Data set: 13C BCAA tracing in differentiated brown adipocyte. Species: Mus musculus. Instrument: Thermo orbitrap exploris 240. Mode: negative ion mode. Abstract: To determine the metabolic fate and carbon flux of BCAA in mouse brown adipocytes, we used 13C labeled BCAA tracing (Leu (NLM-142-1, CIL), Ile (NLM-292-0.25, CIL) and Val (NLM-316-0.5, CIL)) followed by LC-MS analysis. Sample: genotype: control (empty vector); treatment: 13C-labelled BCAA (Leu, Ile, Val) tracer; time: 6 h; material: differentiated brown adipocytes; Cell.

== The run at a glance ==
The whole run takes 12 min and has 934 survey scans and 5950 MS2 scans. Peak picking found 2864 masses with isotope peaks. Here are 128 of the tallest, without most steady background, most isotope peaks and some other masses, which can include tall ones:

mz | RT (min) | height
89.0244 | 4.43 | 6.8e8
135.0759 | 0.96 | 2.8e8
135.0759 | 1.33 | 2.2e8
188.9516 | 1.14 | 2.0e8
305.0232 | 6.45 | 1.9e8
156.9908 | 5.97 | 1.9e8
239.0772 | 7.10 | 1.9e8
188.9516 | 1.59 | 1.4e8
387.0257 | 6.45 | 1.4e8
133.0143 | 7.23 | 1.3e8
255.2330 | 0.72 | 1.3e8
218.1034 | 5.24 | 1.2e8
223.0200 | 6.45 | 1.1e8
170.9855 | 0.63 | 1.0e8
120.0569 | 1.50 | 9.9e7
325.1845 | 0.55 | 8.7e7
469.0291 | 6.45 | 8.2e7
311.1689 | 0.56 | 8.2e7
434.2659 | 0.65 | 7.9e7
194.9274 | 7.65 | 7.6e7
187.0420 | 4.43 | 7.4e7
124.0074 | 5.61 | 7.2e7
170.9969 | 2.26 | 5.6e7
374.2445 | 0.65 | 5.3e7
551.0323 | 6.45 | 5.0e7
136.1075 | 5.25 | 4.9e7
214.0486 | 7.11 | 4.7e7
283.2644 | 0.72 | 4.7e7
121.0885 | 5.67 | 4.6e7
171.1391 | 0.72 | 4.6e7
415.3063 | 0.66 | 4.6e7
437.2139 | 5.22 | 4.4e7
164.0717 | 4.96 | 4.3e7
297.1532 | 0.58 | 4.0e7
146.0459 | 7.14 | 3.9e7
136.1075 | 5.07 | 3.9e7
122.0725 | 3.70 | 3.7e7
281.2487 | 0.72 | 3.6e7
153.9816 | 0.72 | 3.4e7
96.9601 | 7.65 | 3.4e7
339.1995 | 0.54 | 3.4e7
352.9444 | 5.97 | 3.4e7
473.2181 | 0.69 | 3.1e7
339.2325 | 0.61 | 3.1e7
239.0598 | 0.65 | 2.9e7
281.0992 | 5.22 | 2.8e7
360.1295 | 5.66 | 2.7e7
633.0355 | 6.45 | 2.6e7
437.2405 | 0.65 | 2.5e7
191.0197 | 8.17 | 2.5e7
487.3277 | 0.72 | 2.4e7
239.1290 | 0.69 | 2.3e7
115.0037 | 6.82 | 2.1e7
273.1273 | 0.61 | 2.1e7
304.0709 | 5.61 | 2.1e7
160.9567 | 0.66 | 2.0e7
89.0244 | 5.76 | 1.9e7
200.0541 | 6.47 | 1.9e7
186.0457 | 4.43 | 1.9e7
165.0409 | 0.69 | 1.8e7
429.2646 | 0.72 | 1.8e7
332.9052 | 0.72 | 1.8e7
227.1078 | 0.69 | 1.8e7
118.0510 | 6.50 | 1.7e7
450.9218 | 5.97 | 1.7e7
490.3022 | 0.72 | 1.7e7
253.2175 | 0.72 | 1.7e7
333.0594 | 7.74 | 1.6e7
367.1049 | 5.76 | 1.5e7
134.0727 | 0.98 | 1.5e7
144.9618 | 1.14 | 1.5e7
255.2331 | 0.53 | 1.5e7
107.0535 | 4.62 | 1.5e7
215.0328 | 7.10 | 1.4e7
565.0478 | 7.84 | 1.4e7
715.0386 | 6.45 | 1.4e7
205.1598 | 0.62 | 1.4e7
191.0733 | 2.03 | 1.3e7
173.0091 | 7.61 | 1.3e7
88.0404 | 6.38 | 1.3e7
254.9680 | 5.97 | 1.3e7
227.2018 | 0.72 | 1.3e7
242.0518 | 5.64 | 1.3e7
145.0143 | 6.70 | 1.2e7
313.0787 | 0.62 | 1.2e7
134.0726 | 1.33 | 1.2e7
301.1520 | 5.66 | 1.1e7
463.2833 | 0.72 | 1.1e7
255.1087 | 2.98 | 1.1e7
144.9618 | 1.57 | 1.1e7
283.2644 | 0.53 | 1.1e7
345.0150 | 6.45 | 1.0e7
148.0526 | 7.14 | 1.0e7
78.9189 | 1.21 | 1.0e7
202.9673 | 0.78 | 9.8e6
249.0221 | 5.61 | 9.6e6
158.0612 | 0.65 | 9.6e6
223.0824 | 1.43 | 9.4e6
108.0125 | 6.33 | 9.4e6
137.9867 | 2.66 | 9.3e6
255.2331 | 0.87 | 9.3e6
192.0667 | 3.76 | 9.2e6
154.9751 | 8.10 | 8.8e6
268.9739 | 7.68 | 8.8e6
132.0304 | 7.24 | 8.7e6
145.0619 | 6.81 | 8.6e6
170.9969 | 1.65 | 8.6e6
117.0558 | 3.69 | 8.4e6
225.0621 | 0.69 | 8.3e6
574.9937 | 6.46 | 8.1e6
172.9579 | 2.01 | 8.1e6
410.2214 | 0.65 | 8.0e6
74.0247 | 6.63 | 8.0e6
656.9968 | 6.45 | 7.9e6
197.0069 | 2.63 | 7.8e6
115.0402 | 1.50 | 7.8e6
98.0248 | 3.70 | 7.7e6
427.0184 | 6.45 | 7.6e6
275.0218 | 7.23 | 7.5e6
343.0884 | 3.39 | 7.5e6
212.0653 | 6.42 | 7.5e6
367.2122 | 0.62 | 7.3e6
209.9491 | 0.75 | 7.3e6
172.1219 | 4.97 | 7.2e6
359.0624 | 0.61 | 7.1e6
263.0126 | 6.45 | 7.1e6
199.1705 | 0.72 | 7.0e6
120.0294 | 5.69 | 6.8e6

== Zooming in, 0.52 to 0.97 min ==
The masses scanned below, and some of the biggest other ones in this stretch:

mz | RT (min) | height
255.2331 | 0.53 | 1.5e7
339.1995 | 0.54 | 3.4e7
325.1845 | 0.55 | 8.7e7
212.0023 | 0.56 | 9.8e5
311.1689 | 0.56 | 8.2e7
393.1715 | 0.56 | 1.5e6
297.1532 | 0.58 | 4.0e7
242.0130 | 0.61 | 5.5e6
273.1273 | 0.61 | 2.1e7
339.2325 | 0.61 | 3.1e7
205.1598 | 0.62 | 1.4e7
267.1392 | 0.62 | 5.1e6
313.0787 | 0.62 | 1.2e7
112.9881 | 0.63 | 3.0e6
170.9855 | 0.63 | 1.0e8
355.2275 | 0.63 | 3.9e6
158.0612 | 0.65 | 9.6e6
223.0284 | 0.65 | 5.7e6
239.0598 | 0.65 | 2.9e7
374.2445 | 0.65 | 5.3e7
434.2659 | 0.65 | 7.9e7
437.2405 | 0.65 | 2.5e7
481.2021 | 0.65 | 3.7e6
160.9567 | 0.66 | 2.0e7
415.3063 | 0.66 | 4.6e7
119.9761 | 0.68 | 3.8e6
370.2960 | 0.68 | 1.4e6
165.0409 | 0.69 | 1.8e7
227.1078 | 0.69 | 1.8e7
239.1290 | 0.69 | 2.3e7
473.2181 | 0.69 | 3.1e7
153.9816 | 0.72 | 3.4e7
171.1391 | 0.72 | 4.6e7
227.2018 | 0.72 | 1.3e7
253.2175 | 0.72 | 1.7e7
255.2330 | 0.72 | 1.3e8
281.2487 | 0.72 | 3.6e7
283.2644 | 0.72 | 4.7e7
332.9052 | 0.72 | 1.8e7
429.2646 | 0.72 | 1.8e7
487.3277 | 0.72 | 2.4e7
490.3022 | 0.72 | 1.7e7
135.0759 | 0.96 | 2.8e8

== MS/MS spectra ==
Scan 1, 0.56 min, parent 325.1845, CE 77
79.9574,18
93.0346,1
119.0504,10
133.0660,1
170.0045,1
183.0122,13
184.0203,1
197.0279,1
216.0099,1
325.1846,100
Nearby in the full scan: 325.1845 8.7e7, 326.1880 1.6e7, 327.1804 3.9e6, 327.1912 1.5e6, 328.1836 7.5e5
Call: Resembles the [M-H]- spectrum of C11-LAS (CCCCCCC(CCCC)c1ccc(S(=O)(=O)O)cc1, m/z 311.1686); the precursor differs by +CH2. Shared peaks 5, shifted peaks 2. Likely C18H30O3S, observed as [M-H]-. Suggests one more CH2 (methylated form or homolog).
Peak formulas, by exact mass: 93.0346 C6H5O-; 119.0504 C8H7O-; 133.0660 C9H9O-; 183.0122 C8H7O3S-; 197.0279 C9H9O3S-; 325.1846 C18H29O3S- precursor

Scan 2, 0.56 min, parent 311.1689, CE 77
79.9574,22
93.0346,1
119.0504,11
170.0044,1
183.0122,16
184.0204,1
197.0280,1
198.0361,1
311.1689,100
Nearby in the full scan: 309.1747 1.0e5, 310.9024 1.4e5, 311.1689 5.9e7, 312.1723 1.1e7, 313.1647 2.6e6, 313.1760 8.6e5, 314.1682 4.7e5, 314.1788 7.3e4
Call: Composition C17H27O3S-; not identified further. Class: Benzene and substituted derivatives.
Peak formulas, by exact mass: 119.0504 C8H7O-; 183.0122 C8H7O3S-; 197.0280 C9H9O3S-; 311.1689 C17H27O3S- precursor

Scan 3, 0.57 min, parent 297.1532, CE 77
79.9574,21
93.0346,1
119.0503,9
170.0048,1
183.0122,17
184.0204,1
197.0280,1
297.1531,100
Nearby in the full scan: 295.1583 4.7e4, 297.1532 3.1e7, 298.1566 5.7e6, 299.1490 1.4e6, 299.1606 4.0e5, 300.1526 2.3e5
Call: Composition C16H25O3S-; not identified further. Class: Benzene and substituted derivatives.
Peak formulas, by exact mass: 93.0346 C6H5O-; 119.0503 C8H7O-; 183.0122 C8H7O3S-; 197.0280 C9H9O3S-; 297.1531 C16H25O3S- precursor

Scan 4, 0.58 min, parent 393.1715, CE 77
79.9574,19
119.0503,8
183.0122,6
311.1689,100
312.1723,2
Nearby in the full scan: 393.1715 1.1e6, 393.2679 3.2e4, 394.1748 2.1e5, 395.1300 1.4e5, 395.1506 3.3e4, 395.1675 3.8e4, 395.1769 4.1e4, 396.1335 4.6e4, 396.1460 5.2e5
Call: Comes out with scan 1, and the two masses fit one molecule, C18H30O3S, as [M-H]- there and [M-H+HCOONa]- here. That would make the ion C19H30NaO5S-.
Peak formulas, by exact mass: 119.0503 C8H7O-; 183.0122 C8H7O3S-; 311.1689 C17H27O3S-

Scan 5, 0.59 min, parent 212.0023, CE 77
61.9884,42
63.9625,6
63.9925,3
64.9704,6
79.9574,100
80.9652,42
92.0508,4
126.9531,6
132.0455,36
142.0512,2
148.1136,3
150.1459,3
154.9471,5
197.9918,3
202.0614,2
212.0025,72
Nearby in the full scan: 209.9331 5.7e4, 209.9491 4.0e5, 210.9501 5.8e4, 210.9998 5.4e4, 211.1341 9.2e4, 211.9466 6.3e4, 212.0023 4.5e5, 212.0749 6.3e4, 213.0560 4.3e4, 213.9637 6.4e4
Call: Composition C8H6NO4S-; not identified further. Class: Organic sulfuric acids and derivatives.
Peak formulas, by exact mass: 64.9704 HO2S-; 80.9652 HO3S-; 132.0455 C8H6NO-; 212.0025 C8H6NO4S- precursor

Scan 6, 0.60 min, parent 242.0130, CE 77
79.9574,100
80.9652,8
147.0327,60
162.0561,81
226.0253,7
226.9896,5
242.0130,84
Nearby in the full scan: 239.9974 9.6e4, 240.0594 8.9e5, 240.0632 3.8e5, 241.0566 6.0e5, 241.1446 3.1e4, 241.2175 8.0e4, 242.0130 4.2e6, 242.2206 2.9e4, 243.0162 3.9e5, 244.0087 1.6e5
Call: Likely formula C9H9NO5S ([M-H]-, ion C9H8NO5S-). Class: Organic sulfuric acids and derivatives.
Peak formulas, by exact mass: 80.9652 HO3S-; 147.0327 C8H5NO2-•; 162.0561 C9H8NO2-; 242.0130 C9H8NO5S- precursor
Ranked candidates for C9H9NO5S [M-H]-: 19% (6-methoxy-1H-indol-5-yl) hydrogen sulfate, COc1cc2[nH]ccc2cc1OS(=O)(=O)O; 5% COc1cc2cc[nH]c2cc1OS(=O)(=O)O (in silico); 3% COc1ccc2[nH]cc(OS(=O)(=O)O)c2c1 (in silico); 73% none of these

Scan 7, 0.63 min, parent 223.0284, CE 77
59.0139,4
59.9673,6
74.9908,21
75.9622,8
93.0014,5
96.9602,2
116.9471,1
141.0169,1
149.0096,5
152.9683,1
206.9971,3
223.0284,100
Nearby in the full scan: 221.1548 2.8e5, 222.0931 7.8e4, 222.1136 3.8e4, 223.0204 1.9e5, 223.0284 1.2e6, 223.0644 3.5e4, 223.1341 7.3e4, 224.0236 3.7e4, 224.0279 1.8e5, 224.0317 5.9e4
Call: The ion is best explained as C7H11O6S-.
Peak formulas, by exact mass: 59.0139 C2H3O2-; 74.9908 C2H3OS-; 93.0014 C2H5O2S-; 96.9602 HO4S-; 149.0096 C4H5O6-; 206.9971 C6H7O6S-; 223.0284 C7H11O6S- precursor

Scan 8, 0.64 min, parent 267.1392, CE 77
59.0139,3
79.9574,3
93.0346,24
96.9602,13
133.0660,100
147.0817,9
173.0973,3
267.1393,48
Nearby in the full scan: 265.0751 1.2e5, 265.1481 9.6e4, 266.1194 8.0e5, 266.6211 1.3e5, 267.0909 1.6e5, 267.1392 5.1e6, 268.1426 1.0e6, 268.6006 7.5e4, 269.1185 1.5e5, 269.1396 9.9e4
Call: Composition C18H19O2-; not identified further.
Peak formulas, by exact mass: 93.0346 C6H5O-; 133.0660 C9H9O-; 147.0817 C10H11O-; 267.1393 C18H19O2- precursor

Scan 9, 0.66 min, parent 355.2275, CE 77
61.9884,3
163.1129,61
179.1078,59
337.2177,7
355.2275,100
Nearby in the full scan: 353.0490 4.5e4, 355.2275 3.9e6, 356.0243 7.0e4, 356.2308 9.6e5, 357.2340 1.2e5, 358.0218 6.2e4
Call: Likely formula C23H32O3 ([M-H]-, ion C23H31O3-). Class: Benzene and substituted derivatives.
Peak formulas, by exact mass: 163.1129 C11H15O-; 179.1078 C11H15O2-; 337.2177 C23H29O2-; 355.2275 C23H31O3- precursor
Ranked candidates for C23H32O3 [M-H]-: 7% Cc1cc(Cc2cc(C)cc(C(C)(C)CO)c2O)c(O)c(C(C)(C)C)c1 (in silico); 6% Cc1cc(Cc2cc(CO)cc(C(C)(C)C)c2O)c(O)c(C(C)(C)C)c1 (in silico); 87% none of these

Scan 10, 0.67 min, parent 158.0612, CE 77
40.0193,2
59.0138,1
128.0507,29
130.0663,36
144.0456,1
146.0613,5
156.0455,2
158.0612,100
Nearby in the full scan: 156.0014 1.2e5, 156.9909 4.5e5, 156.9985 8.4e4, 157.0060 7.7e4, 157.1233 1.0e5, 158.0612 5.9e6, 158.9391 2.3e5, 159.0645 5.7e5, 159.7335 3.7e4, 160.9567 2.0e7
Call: C10H9NO, seen as [M-H]-. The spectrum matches Indole-3-acetaldehyde, O=CCc1c[nH]c2ccccc12 (MSI level 2). Belongs to Organoheterocyclic compounds / Indoles and derivatives.
Peak formulas, by exact mass: 128.0507 C9H6N-; 130.0663 C9H8N-; 144.0456 C9H6NO-; 158.0612 C10H8NO- precursor

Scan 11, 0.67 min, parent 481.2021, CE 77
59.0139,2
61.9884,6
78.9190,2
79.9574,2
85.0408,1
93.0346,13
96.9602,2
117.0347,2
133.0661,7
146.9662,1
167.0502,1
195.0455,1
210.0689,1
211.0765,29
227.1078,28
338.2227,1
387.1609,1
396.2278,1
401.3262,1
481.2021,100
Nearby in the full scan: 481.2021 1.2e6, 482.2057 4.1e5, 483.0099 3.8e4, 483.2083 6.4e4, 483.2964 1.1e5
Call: Composition C31H29O5-; not identified further. Class: Benzene and substituted derivatives.
Peak formulas, by exact mass: 59.0139 C2H3O2-; 93.0346 C6H5O-; 117.0347 C8H5O-; 133.0661 C9H9O-; 167.0502 C12H7O-; 195.0455 C13H7O2-; 211.0765 C14H11O2-; 227.1078 C15H15O2-; 481.2021 C31H29O5- precursor

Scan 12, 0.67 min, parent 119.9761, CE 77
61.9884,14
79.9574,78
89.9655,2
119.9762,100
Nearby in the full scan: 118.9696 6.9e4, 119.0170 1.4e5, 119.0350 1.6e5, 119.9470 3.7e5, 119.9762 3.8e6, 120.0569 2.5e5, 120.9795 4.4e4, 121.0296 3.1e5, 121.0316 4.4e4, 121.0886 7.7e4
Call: Composition C2H2NO3S-; not identified further.

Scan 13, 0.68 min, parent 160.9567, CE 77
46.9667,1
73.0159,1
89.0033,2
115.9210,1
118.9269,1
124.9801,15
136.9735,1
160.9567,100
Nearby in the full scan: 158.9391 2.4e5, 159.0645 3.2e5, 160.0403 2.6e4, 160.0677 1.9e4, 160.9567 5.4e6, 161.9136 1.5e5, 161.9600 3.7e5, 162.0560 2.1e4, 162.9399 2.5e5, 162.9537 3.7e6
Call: Likely formula C6H4Cl2O ([M-H]-, ion C6H3Cl2O-).
Ranked candidates for C6H4Cl2O [M-H]-: 16% 3,4-Dichlorophenol, Oc1ccc(Cl)c(Cl)c1; 12% 2,5-Dichlorophenol, Oc1cc(Cl)ccc1Cl; 9% 2,4-Dichlorophenol, Oc1ccc(Cl)cc1Cl; 5% 2,6-Dichlorophenol, Oc1c(Cl)cccc1Cl; 5% 2,3-Dichlorophenol, Oc1cccc(Cl)c1Cl; 53% none of these

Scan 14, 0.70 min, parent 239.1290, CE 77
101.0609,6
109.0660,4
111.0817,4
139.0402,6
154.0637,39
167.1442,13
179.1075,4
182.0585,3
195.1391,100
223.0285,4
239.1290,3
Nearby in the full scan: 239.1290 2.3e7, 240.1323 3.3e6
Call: Likely formula C13H20O4 ([M-H]-, ion C13H19O4-).
Peak formulas, by exact mass: 101.0609 C5H9O2-; 111.0817 C7H11O-; 139.0402 C7H7O3-; 154.0637 C8H10O3-•; 167.1442 C11H19O-; 179.1075 C11H15O2-; 195.1391 C12H19O2-; 239.1290 C13H19O4- precursor
Ranked candidates for C13H20O4 [M-H]-: 7% CC(C)CC(=O)C1=C(O)C(CC(C)C)OC1=O; 7% CC(C)(C)C(=O)C1(O)OC(=O)C=C1C(C)(C)C (in silico); 86% none of these

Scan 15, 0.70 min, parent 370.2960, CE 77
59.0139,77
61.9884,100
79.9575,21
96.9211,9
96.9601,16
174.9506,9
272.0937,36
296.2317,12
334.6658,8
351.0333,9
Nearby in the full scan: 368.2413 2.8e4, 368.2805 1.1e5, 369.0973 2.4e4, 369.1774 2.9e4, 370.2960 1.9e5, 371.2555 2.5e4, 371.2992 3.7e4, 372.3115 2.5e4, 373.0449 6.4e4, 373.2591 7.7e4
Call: Tentative composition C21H40NO4-.
Peak formulas, by exact mass: 59.0139 C2H3O2-

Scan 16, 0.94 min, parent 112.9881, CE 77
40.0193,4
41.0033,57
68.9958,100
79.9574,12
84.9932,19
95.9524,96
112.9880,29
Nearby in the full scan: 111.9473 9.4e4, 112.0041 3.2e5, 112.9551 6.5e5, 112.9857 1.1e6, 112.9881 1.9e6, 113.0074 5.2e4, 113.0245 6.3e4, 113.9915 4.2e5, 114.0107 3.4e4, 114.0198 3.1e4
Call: Precursor loses CO to 84.9932. By mass alone: 41.0033 C2HO-.

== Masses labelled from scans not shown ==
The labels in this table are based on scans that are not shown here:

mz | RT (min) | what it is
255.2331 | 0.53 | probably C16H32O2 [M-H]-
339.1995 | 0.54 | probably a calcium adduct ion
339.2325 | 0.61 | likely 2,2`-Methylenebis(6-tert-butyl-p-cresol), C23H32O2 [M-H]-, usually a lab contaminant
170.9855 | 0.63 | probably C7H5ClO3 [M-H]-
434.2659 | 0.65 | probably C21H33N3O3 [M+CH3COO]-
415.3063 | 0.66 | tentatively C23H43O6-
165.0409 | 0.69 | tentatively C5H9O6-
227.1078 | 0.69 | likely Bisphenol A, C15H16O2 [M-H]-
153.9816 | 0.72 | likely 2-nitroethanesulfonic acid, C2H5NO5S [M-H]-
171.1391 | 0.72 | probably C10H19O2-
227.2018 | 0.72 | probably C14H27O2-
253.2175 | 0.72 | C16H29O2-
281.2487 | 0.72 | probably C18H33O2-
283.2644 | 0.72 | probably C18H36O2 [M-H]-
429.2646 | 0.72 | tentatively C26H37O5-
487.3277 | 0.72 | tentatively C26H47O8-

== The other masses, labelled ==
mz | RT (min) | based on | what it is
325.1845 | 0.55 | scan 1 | probably C18H30O3S [M-H]-
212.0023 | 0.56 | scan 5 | C8H6NO4S-
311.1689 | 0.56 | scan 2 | C17H27O3S-
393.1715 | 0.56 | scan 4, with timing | probably [M-H+HCOONa]- of the molecule that gives 325.1845 (C18H30O3S)
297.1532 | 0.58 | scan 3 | C16H25O3S-
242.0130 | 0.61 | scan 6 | probably C9H9NO5S [M-H]-
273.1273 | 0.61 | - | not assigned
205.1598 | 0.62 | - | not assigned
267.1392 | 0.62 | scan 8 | C18H19O2-
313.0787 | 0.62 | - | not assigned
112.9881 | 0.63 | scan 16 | not assigned
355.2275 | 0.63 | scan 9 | probably C23H32O3 [M-H]-
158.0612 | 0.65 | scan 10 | putatively Indole-3-acetaldehyde, C10H9NO [M-H]-
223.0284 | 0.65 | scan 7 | C7H11O6S-
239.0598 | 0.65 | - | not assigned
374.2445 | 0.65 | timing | probably [M-H]- of the molecule that gives 434.2659 (C21H33N3O3)
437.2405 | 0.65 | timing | probably [M+NO3]- of the molecule that gives 434.2659 (C21H33N3O3)
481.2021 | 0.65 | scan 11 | C31H29O5-
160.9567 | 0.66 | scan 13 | probably C6H4Cl2O [M-H]-
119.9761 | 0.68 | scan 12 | C2H2NO3S-
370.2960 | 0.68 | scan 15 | tentatively C21H40NO4-
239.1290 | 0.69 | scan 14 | probably C13H20O4 [M-H]-
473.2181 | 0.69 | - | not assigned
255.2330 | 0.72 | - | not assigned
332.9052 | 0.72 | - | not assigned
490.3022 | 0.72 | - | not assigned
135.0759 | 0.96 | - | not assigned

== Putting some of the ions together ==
- At 0.55 min, 2 masses probably come from one molecule, C18H30O3S: 325.1845 [M-H]- and 393.1715 [M-H+HCOONa]-.
- At 0.65 min, 3 masses probably come from one molecule, C21H33N3O3: 434.2659 [M+CH3COO]-, 374.2445 [M-H]- and 437.2405 [M+NO3]-.